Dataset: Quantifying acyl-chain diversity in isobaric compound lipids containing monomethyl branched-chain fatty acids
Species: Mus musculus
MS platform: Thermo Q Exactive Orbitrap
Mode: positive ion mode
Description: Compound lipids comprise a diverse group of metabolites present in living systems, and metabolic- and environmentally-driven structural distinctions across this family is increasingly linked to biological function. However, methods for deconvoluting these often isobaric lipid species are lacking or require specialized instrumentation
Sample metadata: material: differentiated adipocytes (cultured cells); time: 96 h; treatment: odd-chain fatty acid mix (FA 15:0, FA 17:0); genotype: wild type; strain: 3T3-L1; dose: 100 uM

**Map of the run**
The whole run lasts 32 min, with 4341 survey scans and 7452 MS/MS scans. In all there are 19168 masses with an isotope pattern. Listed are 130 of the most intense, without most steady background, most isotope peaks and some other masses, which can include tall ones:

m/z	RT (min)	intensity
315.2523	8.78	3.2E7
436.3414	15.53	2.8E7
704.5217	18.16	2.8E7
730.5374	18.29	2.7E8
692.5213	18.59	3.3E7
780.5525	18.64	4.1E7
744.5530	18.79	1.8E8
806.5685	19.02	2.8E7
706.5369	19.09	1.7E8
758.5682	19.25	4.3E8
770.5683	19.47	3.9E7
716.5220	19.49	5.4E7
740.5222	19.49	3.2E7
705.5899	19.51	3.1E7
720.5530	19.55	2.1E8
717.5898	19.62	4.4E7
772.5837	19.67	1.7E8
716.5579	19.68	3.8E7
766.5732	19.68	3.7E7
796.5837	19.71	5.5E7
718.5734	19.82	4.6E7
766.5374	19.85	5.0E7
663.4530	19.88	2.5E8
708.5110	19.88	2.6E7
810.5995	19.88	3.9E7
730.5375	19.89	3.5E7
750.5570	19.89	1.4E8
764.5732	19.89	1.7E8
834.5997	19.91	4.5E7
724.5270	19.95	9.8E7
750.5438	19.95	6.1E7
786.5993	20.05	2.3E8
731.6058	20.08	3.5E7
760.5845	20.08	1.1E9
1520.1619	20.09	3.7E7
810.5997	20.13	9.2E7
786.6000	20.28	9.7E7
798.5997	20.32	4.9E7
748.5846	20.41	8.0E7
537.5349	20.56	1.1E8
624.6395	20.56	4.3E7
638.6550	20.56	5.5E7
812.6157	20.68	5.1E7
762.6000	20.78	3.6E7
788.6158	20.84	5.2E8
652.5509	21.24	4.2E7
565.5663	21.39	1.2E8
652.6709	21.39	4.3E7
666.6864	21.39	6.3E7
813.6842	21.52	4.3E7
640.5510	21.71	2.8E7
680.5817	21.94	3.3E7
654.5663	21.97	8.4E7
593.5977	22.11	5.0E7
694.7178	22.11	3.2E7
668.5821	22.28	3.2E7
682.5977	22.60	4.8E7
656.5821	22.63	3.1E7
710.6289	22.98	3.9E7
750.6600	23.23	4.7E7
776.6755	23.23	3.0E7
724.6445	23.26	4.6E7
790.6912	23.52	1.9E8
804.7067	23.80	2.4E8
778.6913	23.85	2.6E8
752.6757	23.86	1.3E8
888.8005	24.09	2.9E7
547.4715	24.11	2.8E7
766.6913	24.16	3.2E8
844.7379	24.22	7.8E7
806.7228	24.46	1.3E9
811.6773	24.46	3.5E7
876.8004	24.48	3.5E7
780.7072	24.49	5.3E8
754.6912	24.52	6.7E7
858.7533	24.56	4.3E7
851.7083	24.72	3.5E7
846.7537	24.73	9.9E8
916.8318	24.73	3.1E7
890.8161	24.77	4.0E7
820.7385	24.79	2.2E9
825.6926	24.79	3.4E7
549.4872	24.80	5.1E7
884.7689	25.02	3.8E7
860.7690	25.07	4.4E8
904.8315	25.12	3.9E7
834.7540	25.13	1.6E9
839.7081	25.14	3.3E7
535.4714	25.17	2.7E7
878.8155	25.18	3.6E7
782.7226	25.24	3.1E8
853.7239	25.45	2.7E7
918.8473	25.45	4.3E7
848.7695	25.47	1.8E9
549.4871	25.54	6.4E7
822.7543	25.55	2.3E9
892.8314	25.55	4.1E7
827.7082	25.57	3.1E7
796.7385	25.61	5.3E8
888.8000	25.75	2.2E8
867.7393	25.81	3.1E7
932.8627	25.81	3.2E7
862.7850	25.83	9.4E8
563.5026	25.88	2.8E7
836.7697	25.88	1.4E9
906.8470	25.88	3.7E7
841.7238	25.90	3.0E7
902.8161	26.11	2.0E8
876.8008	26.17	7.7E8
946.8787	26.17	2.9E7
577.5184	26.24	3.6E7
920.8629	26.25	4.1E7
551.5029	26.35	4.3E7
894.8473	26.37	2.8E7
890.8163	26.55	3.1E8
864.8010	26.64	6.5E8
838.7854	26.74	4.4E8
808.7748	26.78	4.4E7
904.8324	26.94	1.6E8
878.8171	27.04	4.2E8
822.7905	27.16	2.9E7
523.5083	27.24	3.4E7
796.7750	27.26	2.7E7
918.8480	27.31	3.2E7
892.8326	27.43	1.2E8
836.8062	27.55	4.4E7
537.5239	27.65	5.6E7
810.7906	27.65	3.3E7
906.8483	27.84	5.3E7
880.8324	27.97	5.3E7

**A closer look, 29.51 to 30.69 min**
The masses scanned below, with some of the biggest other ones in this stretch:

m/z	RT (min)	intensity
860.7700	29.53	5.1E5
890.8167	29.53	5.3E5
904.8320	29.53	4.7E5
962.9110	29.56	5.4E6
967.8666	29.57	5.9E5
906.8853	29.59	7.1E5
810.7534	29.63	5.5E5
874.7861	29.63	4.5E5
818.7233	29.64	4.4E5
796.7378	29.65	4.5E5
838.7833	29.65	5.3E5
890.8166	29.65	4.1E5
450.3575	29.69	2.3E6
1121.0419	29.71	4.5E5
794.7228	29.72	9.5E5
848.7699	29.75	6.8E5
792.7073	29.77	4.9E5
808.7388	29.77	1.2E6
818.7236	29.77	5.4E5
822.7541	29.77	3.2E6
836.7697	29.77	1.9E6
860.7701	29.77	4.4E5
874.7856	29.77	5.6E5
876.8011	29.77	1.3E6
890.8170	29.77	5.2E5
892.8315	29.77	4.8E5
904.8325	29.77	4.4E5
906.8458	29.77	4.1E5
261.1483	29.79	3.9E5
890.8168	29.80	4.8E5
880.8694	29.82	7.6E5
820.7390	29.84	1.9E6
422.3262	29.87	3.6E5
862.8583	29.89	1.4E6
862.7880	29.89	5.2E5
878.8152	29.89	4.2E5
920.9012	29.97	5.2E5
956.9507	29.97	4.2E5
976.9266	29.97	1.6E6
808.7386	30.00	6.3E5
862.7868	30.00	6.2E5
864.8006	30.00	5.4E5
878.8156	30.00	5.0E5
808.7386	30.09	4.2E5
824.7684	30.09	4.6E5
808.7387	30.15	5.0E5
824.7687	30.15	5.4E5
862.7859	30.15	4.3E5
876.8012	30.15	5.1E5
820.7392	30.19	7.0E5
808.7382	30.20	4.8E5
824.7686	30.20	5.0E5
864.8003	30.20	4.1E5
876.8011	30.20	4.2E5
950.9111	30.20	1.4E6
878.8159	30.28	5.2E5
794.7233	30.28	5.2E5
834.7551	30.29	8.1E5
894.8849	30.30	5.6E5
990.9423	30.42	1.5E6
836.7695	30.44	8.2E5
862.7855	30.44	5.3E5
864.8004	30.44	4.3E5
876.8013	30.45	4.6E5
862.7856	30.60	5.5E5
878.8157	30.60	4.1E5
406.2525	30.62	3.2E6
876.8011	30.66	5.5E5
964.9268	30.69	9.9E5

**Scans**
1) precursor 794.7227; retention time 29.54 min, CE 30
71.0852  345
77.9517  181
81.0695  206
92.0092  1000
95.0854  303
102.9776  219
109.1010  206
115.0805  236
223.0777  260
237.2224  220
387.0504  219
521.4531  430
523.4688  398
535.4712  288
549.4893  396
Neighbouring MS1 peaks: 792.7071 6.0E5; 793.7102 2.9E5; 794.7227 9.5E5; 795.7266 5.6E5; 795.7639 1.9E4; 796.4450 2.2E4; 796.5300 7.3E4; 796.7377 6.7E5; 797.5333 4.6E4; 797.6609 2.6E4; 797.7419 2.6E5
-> Ion formula C49H96NO6+; adduct and structure open.

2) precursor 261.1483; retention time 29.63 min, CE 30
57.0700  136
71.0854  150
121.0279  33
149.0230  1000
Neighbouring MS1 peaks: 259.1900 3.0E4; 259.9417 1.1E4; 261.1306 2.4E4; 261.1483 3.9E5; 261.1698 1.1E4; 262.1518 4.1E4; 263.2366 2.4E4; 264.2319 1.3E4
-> Ion formula C16H21O3+; adduct and structure open. Likely class: Benzene and substituted derivatives.
Annotated peaks:
- m/z 57.0700 C4H9+
- m/z 71.0854 C5H11+ loss of C11H10O3
- m/z 149.0230 C8H5O3+ loss of C8H16

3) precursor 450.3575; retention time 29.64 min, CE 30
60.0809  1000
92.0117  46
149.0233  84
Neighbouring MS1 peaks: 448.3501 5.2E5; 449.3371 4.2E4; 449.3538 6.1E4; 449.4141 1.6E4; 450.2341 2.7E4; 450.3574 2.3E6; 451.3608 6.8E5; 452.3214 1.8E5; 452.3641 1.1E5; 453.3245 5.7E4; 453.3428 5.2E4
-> Tentative composition C27H48NO4+.
Annotated peaks:
- m/z 60.0809 C3H10N+
- m/z 149.0233 C8H5O3+

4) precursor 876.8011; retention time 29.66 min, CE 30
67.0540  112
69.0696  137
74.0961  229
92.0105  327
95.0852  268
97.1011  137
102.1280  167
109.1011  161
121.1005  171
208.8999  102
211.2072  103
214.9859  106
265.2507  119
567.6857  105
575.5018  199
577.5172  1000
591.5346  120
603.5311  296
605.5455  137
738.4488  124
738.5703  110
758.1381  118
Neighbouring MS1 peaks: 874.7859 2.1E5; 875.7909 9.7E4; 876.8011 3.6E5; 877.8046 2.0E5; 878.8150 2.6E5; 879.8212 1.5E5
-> Ion formula C55H106NO6+; adduct and structure open. Likely class: Glycerolipids.
Annotated peaks:
- m/z 67.0540 C5H7+
- m/z 69.0696 C5H9+
- m/z 95.0852 C7H11+
- m/z 97.1011 C7H13+
- m/z 109.1011 C8H13+
- m/z 121.1005 C9H13+
- m/z 575.5018 C37H67O4+
- m/z 577.5172 C37H69O4+
- m/z 591.5346 C38H71O4+
- m/z 603.5311 C39H71O4+

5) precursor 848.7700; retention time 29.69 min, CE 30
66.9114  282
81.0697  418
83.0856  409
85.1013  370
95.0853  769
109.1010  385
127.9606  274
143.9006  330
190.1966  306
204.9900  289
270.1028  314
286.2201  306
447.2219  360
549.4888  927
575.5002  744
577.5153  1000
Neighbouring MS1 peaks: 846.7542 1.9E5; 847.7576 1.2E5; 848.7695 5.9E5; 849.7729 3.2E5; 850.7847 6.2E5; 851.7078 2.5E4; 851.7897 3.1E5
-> Lipid: TG 50:2 (C53H98O6, [M+NH4]+).
Annotated peaks:
- m/z 81.0697 C6H9+
- m/z 83.0856 C6H11+
- m/z 85.1013 C6H13+
- m/z 95.0853 C7H11+
- m/z 109.1010 C8H13+
- m/z 575.5002 C37H67O4+

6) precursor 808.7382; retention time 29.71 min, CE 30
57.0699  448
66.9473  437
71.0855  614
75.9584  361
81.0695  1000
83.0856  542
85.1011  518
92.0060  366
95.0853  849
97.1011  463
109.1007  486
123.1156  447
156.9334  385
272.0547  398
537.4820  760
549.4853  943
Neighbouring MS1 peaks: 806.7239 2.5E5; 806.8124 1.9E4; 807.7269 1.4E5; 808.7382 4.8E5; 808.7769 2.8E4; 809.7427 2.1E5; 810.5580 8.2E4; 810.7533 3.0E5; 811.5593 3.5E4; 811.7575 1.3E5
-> Tentative composition C50H98NO6+.
Annotated peaks:
- m/z 57.0699 C4H9+
- m/z 71.0855 C5H11+
- m/z 81.0695 C6H9+
- m/z 83.0856 C6H11+
- m/z 85.1011 C6H13+
- m/z 95.0853 C7H11+
- m/z 97.1011 C7H13+
- m/z 109.1007 C8H13+
- m/z 123.1156 C9H15+
- m/z 549.4853 C35H65O4+

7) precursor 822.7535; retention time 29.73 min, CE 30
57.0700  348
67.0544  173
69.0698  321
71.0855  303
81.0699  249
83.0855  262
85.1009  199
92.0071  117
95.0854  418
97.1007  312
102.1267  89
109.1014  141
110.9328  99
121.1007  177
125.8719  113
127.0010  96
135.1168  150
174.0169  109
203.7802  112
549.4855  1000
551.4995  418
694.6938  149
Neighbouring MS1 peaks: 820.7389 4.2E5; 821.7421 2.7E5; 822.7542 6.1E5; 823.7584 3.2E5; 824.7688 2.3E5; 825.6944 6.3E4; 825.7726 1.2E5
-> Lipid: TG 48:1 (C51H96O6, [M+NH4]+).
Annotated peaks:
- m/z 57.0700 C4H9+
- m/z 67.0544 C5H7+
- m/z 69.0698 C5H9+
- m/z 71.0855 C5H11+
- m/z 81.0699 C6H9+
- m/z 83.0855 C6H11+
- m/z 85.1009 C6H13+
- m/z 95.0854 C7H11+
- m/z 97.1007 C7H13+
- m/z 102.1267 C6H16N+
- m/z 109.1014 C8H13+
- m/z 121.1007 C9H13+
- m/z 135.1168 C10H15+
- m/z 549.4855 C35H65O4+

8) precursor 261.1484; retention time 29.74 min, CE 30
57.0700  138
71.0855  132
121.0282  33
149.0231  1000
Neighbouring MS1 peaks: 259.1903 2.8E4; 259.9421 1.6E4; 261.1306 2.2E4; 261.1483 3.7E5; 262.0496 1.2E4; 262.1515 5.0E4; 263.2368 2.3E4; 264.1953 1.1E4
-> Ion formula C16H21O3+; adduct and structure open.
Annotated peaks:
- m/z 57.0700 C4H9+
- m/z 71.0855 C5H11+ loss of C11H10O3
- m/z 149.0231 C8H5O3+ loss of C8H16

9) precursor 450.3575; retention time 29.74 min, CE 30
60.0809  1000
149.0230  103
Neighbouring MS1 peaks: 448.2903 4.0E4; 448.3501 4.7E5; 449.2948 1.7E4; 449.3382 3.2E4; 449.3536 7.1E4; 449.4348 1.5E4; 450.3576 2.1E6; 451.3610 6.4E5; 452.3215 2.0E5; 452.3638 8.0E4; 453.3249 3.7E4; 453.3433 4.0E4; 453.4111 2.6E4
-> Tentative composition C27H48NO4+.
Annotated peaks:
- m/z 60.0809 C3H10N+
- m/z 149.0230 C8H5O3+

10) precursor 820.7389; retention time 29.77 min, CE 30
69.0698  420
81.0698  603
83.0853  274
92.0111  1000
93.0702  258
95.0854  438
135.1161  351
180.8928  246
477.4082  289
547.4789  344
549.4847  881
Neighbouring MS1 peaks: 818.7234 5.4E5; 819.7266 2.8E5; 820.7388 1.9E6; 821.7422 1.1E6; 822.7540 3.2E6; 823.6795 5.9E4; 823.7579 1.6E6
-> Ion formula C51H98NO6+; adduct and structure open. Likely class: Glycerolipids.
Annotated peaks:
- m/z 69.0698 C5H9+
- m/z 81.0698 C6H9+
- m/z 83.0853 C6H11+
- m/z 93.0702 C7H9+
- m/z 95.0854 C7H11+
- m/z 135.1161 C10H15+
- m/z 549.4847 C35H65O4+

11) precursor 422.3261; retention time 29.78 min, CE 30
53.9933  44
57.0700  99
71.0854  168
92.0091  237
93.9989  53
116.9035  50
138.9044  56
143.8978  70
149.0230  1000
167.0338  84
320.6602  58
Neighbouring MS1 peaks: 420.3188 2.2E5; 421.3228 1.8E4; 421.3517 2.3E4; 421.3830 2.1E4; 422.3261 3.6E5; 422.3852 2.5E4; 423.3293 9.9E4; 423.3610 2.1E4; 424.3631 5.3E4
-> Likely formula C25H40O4 ([M+NH4]+, ion C25H44NO4+). Likely class: Benzene and substituted derivatives.
Annotated peaks:
- m/z 57.0700 C4H9+
- m/z 71.0854 C5H11+
- m/z 149.0230 C8H5O3+
- m/z 167.0338 C8H7O4+

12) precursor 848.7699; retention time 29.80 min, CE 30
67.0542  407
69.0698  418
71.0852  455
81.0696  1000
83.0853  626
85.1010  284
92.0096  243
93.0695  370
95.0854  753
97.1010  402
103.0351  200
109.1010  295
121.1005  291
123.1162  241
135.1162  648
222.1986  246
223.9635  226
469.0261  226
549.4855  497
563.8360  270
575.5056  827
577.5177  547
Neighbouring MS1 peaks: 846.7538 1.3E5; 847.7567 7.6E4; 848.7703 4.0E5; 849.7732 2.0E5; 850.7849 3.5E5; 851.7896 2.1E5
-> triacylglycerol; TG 50:2; C53H98O6; [M+NH4]+.
Annotated peaks:
- m/z 67.0542 C5H7+
- m/z 69.0698 C5H9+
- m/z 71.0852 C5H11+
- m/z 81.0696 C6H9+
- m/z 83.0853 C6H11+
- m/z 85.1010 C6H13+
- m/z 93.0695 C7H9+
- m/z 95.0854 C7H11+
- m/z 97.1010 C7H13+
- m/z 109.1010 C8H13+
- m/z 121.1005 C9H13+
- m/z 123.1162 C9H15+
- m/z 135.1162 C10H15+
- m/z 549.4855 C35H65O4+
- m/z 577.5177 C37H69O4+

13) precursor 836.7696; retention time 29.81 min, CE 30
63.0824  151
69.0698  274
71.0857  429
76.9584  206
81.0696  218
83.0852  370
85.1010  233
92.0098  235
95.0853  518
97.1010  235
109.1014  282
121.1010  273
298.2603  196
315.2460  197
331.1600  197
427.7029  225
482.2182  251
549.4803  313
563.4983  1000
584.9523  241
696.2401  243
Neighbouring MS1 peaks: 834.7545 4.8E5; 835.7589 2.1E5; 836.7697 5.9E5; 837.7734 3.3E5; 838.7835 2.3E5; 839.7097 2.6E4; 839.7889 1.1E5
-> Ion formula C52H102NO6+; adduct and structure open.

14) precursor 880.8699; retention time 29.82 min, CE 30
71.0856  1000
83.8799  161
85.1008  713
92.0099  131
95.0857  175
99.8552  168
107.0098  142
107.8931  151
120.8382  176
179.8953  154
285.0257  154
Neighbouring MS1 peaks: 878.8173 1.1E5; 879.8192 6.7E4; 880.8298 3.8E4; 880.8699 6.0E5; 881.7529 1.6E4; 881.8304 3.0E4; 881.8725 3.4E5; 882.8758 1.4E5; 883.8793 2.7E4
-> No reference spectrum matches. No confident formula. By mass alone: 95.0857 C7H11+, 85.1008 C6H13+, 71.0856 C5H11+.

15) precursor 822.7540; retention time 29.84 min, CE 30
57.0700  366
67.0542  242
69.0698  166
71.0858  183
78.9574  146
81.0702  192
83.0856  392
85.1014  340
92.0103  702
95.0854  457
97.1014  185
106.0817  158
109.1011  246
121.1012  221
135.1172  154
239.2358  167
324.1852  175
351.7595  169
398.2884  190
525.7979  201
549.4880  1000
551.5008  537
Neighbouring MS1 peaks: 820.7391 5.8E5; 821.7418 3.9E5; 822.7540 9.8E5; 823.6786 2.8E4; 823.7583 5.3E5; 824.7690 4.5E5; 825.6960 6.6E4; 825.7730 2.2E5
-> Lipid: TG 48:1 (C51H96O6, [M+NH4]+).
Annotated peaks:
- m/z 57.0700 C4H9+
- m/z 67.0542 C5H7+
- m/z 69.0698 C5H9+
- m/z 71.0858 C5H11+
- m/z 81.0702 C6H9+
- m/z 83.0856 C6H11+
- m/z 85.1014 C6H13+
- m/z 95.0854 C7H11+
- m/z 97.1014 C7H13+
- m/z 109.1011 C8H13+
- m/z 121.1012 C9H13+
- m/z 135.1172 C10H15+
- m/z 239.2358 C16H31O+
- m/z 398.2884 C22H40NO5+
- m/z 549.4880 C35H65O4+
- m/z 551.5008 C35H67O4+

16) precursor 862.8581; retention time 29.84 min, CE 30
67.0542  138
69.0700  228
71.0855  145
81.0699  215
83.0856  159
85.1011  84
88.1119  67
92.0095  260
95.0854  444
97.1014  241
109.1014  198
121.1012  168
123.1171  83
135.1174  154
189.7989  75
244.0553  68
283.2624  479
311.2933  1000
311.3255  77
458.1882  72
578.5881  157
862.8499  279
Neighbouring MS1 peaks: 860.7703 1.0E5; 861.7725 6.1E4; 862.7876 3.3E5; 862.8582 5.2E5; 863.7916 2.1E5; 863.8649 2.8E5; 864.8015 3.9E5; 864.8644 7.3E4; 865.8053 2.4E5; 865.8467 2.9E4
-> Tentative composition C56H112NO4+.
Chance of each structure for C56H108O4 [M+NH4]+:
- 38-[(Z)-octadec-9-enoyl]oxyoctatriacontanoic acid, CCCCCCCCC=CCCCCCCCC(=O)OCCCCCCCCCCCCCCCCCCCCCCCCCCCCCCCCCCCCCC(=O)O: 24%
- 36-icos-11-enoyloxyhexatriacontanoic acid, CCCCCCCCC=CCCCCCCCCCC(=O)OCCCCCCCCCCCCCCCCCCCCCCCCCCCCCCCCCCCC(=O)O: 7%
- 34-docos-13-enoyloxytetratriacontanoic acid, CCCCCCCCC=CCCCCCCCCCCCC(=O)OCCCCCCCCCCCCCCCCCCCCCCCCCCCCCCCCCC(=O)O: 4%
- 32-tetracos-15-enoyloxydotriacontanoic acid, CCCCCCCCC=CCCCCCCCCCCCCCC(=O)OCCCCCCCCCCCCCCCCCCCCCCCCCCCCCCCC(=O)O: 4%
- other: 61%
Annotated peaks:
- m/z 67.0542 C5H7+
- m/z 69.0700 C5H9+
- m/z 71.0855 C5H11+
- m/z 81.0699 C6H9+
- m/z 83.0856 C6H11+
- m/z 85.1011 C6H13+
- m/z 95.0854 C7H11+
- m/z 97.1014 C7H13+
- m/z 109.1014 C8H13+
- m/z 121.1012 C9H13+
- m/z 123.1171 C9H15+
- m/z 135.1174 C10H15+
- m/z 283.2624 C18H35O2+
- m/z 311.2933 C20H39O2+
- m/z 862.8499 C56H112NO4+ (precursor)

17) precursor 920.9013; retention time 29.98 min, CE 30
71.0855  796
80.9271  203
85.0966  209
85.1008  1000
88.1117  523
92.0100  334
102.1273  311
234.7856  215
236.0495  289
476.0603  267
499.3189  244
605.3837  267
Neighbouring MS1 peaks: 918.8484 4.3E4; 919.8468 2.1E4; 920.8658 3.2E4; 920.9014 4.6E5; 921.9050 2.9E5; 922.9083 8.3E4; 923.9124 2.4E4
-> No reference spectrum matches. No confident formula. By mass alone: 102.1273 C6H16N+, 88.1117 C5H14N+, 85.1008 C6H13+, 71.0855 C5H11+.

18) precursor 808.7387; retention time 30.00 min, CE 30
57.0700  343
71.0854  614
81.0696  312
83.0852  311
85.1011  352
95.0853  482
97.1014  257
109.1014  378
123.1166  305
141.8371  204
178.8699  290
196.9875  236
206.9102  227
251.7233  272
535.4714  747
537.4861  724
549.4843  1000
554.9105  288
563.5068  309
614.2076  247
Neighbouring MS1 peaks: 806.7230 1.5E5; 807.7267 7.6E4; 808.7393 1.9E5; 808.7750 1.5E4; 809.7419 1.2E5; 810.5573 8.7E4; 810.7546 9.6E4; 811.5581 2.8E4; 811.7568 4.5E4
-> Level 3: TG 47:1 | C50H94O6 | [M+NH4]+.
Annotated peaks:
- m/z 57.0700 C4H9+
- m/z 71.0854 C5H11+
- m/z 81.0696 C6H9+
- m/z 83.0852 C6H11+
- m/z 85.1011 C6H13+
- m/z 95.0853 C7H11+
- m/z 97.1014 C7H13+
- m/z 109.1014 C8H13+
- m/z 123.1166 C9H15+
- m/z 535.4714 C34H63O4+
- m/z 537.4861 C34H65O4+

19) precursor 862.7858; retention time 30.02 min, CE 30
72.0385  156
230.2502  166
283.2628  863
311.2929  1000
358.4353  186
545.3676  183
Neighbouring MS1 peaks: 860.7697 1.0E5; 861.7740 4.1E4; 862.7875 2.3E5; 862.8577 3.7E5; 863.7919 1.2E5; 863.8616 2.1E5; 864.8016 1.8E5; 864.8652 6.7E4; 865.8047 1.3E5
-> Tentative composition C54H104NO6+. The spectrum may be mixed.
Annotated peaks:
- m/z 283.2628 C18H35O2+
- m/z 311.2929 C20H39O2+

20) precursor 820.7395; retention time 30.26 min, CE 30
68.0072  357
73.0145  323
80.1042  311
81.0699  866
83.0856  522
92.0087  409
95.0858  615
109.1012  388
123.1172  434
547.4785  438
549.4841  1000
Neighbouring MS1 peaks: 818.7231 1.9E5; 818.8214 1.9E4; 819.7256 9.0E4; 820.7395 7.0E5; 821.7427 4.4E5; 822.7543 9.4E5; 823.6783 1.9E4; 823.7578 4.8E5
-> Ion formula C51H98NO6+; adduct and structure open.
Annotated peaks:
- m/z 81.0699 C6H9+
- m/z 83.0856 C6H11+
- m/z 95.0858 C7H11+
- m/z 109.1012 C8H13+
- m/z 123.1172 C9H15+

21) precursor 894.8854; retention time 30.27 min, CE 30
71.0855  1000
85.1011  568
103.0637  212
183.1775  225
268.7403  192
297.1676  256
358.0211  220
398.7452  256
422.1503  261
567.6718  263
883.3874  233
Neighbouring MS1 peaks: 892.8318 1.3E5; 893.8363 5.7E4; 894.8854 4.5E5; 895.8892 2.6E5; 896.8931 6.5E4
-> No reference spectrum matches. No confident formula. By mass alone: 85.1011 C6H13+, 71.0855 C5H11+.

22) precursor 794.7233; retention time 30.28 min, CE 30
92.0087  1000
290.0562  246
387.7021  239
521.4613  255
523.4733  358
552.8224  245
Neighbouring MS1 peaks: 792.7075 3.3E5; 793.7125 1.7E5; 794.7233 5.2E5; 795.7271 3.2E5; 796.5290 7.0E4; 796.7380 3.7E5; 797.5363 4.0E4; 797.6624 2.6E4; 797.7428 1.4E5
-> Tentative composition C49H96NO6+. Much of the strong signal is not assigned to this ion.

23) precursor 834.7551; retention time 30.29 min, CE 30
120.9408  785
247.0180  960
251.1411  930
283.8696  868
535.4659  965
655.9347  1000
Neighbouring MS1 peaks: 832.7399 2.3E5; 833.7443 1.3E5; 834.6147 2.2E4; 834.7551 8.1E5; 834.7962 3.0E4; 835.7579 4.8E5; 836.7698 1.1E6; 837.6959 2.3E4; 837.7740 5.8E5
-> Tentative composition C52H100NO6+. Much of the strong signal is not assigned to this ion.

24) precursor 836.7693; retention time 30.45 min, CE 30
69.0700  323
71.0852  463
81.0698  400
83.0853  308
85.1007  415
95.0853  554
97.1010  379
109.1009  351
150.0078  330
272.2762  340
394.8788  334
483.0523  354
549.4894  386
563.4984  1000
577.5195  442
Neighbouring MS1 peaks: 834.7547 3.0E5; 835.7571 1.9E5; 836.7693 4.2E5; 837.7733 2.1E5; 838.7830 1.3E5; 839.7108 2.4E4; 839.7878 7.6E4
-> Ion formula C52H102NO6+; adduct and structure open. Likely class: Glycerolipids.
Annotated peaks:
- m/z 69.0700 C5H9+
- m/z 71.0852 C5H11+
- m/z 81.0698 C6H9+
- m/z 83.0853 C6H11+
- m/z 85.1007 C6H13+
- m/z 95.0853 C7H11+
- m/z 97.1010 C7H13+
- m/z 109.1009 C8H13+
- m/z 577.5195 C37H69O4+

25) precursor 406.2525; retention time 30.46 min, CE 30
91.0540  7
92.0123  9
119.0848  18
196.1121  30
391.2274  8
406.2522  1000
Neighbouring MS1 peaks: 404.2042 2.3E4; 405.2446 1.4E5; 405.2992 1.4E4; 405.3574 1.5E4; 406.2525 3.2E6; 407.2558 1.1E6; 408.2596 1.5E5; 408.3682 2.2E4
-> [M+H]+ of C30H31N; best candidate, uncertain: diAMS, CC(C)(c1ccccc1)c1ccc(Nc2ccc(C(C)(C)c3ccccc3)cc2)cc1. Likely class: Benzene and substituted derivatives.
Chance of each structure for C30H31N [M+H]+:
- diAMS, CC(C)(c1ccccc1)c1ccc(Nc2ccc(C(C)(C)c3ccccc3)cc2)cc1: 68%
- other: 32%
Annotated peaks:
- m/z 91.0540 C7H7+
- m/z 119.0848 C9H11+
- m/z 196.1121 C14H14N+
- m/z 391.2274 C29H29N+•
- m/z 406.2522 C30H32N+ (precursor)

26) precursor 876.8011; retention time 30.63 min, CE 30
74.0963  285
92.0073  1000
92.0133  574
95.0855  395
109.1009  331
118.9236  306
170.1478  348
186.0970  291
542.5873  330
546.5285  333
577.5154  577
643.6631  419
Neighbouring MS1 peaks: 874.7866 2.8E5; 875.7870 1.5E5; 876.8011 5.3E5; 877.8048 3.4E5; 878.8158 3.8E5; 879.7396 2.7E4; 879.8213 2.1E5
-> Tentative composition C55H106NO6+.

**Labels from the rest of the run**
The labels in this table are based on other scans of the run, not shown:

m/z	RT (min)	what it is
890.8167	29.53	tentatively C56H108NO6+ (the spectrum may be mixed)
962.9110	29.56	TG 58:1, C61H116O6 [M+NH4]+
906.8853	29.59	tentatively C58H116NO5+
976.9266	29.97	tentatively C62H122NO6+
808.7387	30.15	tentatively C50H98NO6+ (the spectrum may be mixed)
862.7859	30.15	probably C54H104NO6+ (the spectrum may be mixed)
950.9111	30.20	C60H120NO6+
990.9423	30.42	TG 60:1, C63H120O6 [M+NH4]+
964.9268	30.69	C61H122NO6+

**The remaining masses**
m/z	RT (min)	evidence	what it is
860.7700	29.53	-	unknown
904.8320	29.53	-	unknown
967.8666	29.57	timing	probably [M+Na]+ of the molecule that gives 962.9110 (TG 58:1)
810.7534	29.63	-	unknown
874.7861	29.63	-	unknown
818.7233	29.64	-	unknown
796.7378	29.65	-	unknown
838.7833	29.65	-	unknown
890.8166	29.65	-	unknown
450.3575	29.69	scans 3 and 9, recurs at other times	tentatively C27H48NO4+ (perhaps background, or a peak's tail)
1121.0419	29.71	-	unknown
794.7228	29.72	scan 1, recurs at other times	probably C49H96NO6+ (perhaps background, or a peak's tail)
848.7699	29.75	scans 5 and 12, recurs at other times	TG 50:2, C53H98O6 [M+NH4]+ (perhaps background, or a peak's tail)
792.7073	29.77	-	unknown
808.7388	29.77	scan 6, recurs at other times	tentatively C50H98NO6+ (perhaps background, or a peak's tail)
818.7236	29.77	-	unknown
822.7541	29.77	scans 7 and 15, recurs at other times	TG 48:1, C51H96O6 [M+NH4]+ (perhaps background, or a peak's tail)
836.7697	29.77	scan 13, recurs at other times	probably C52H102NO6+ (perhaps background, or a peak's tail)
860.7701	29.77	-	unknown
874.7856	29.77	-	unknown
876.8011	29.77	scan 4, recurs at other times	C55H106NO6+ (perhaps background, or a peak's tail)
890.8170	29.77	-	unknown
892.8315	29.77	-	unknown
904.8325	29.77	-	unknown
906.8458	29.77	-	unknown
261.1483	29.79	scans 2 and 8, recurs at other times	C16H21O3+ (perhaps background, or a peak's tail)
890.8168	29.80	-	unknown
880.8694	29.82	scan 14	unknown
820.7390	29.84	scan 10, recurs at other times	C51H98NO6+ (perhaps background, or a peak's tail)
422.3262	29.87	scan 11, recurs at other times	probably C25H40O4 [M+NH4]+ (perhaps background, or a peak's tail)
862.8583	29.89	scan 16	tentatively C56H112NO4+
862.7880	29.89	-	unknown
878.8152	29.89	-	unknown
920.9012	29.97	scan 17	unknown
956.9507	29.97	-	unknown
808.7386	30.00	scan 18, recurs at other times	TG 47:1, C50H94O6 [M+NH4]+ (perhaps background, or a peak's tail)
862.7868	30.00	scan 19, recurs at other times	tentatively C54H104NO6+ (the spectrum may be mixed) (perhaps background, or a peak's tail)
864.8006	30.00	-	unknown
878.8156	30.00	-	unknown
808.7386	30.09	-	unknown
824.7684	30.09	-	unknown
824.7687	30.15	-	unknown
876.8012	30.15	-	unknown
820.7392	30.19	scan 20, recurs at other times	C51H98NO6+ (perhaps background, or a peak's tail)
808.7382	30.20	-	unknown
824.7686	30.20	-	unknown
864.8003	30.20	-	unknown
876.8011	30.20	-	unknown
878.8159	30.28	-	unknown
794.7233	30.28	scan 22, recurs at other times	tentatively C49H96NO6+ (the spectrum may be mixed) (perhaps background, or a peak's tail)
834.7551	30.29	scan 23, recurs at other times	tentatively C52H100NO6+ (the spectrum may be mixed) (perhaps background, or a peak's tail)
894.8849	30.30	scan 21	unknown
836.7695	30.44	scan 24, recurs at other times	C52H102NO6+ (perhaps background, or a peak's tail)
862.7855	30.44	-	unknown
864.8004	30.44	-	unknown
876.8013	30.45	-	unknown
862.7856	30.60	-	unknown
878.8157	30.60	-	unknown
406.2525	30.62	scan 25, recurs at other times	tentatively diAMS, C30H31N [M+H]+, usually a lab contaminant (perhaps background, or a peak's tail)
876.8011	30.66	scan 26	tentatively C55H106NO6+

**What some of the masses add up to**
- At 29.56 min, 2 masses probably come from one molecule, TG 58:1 (C61H116O6): 962.9110 [M+NH4]+ and 967.8666 [M+Na]+.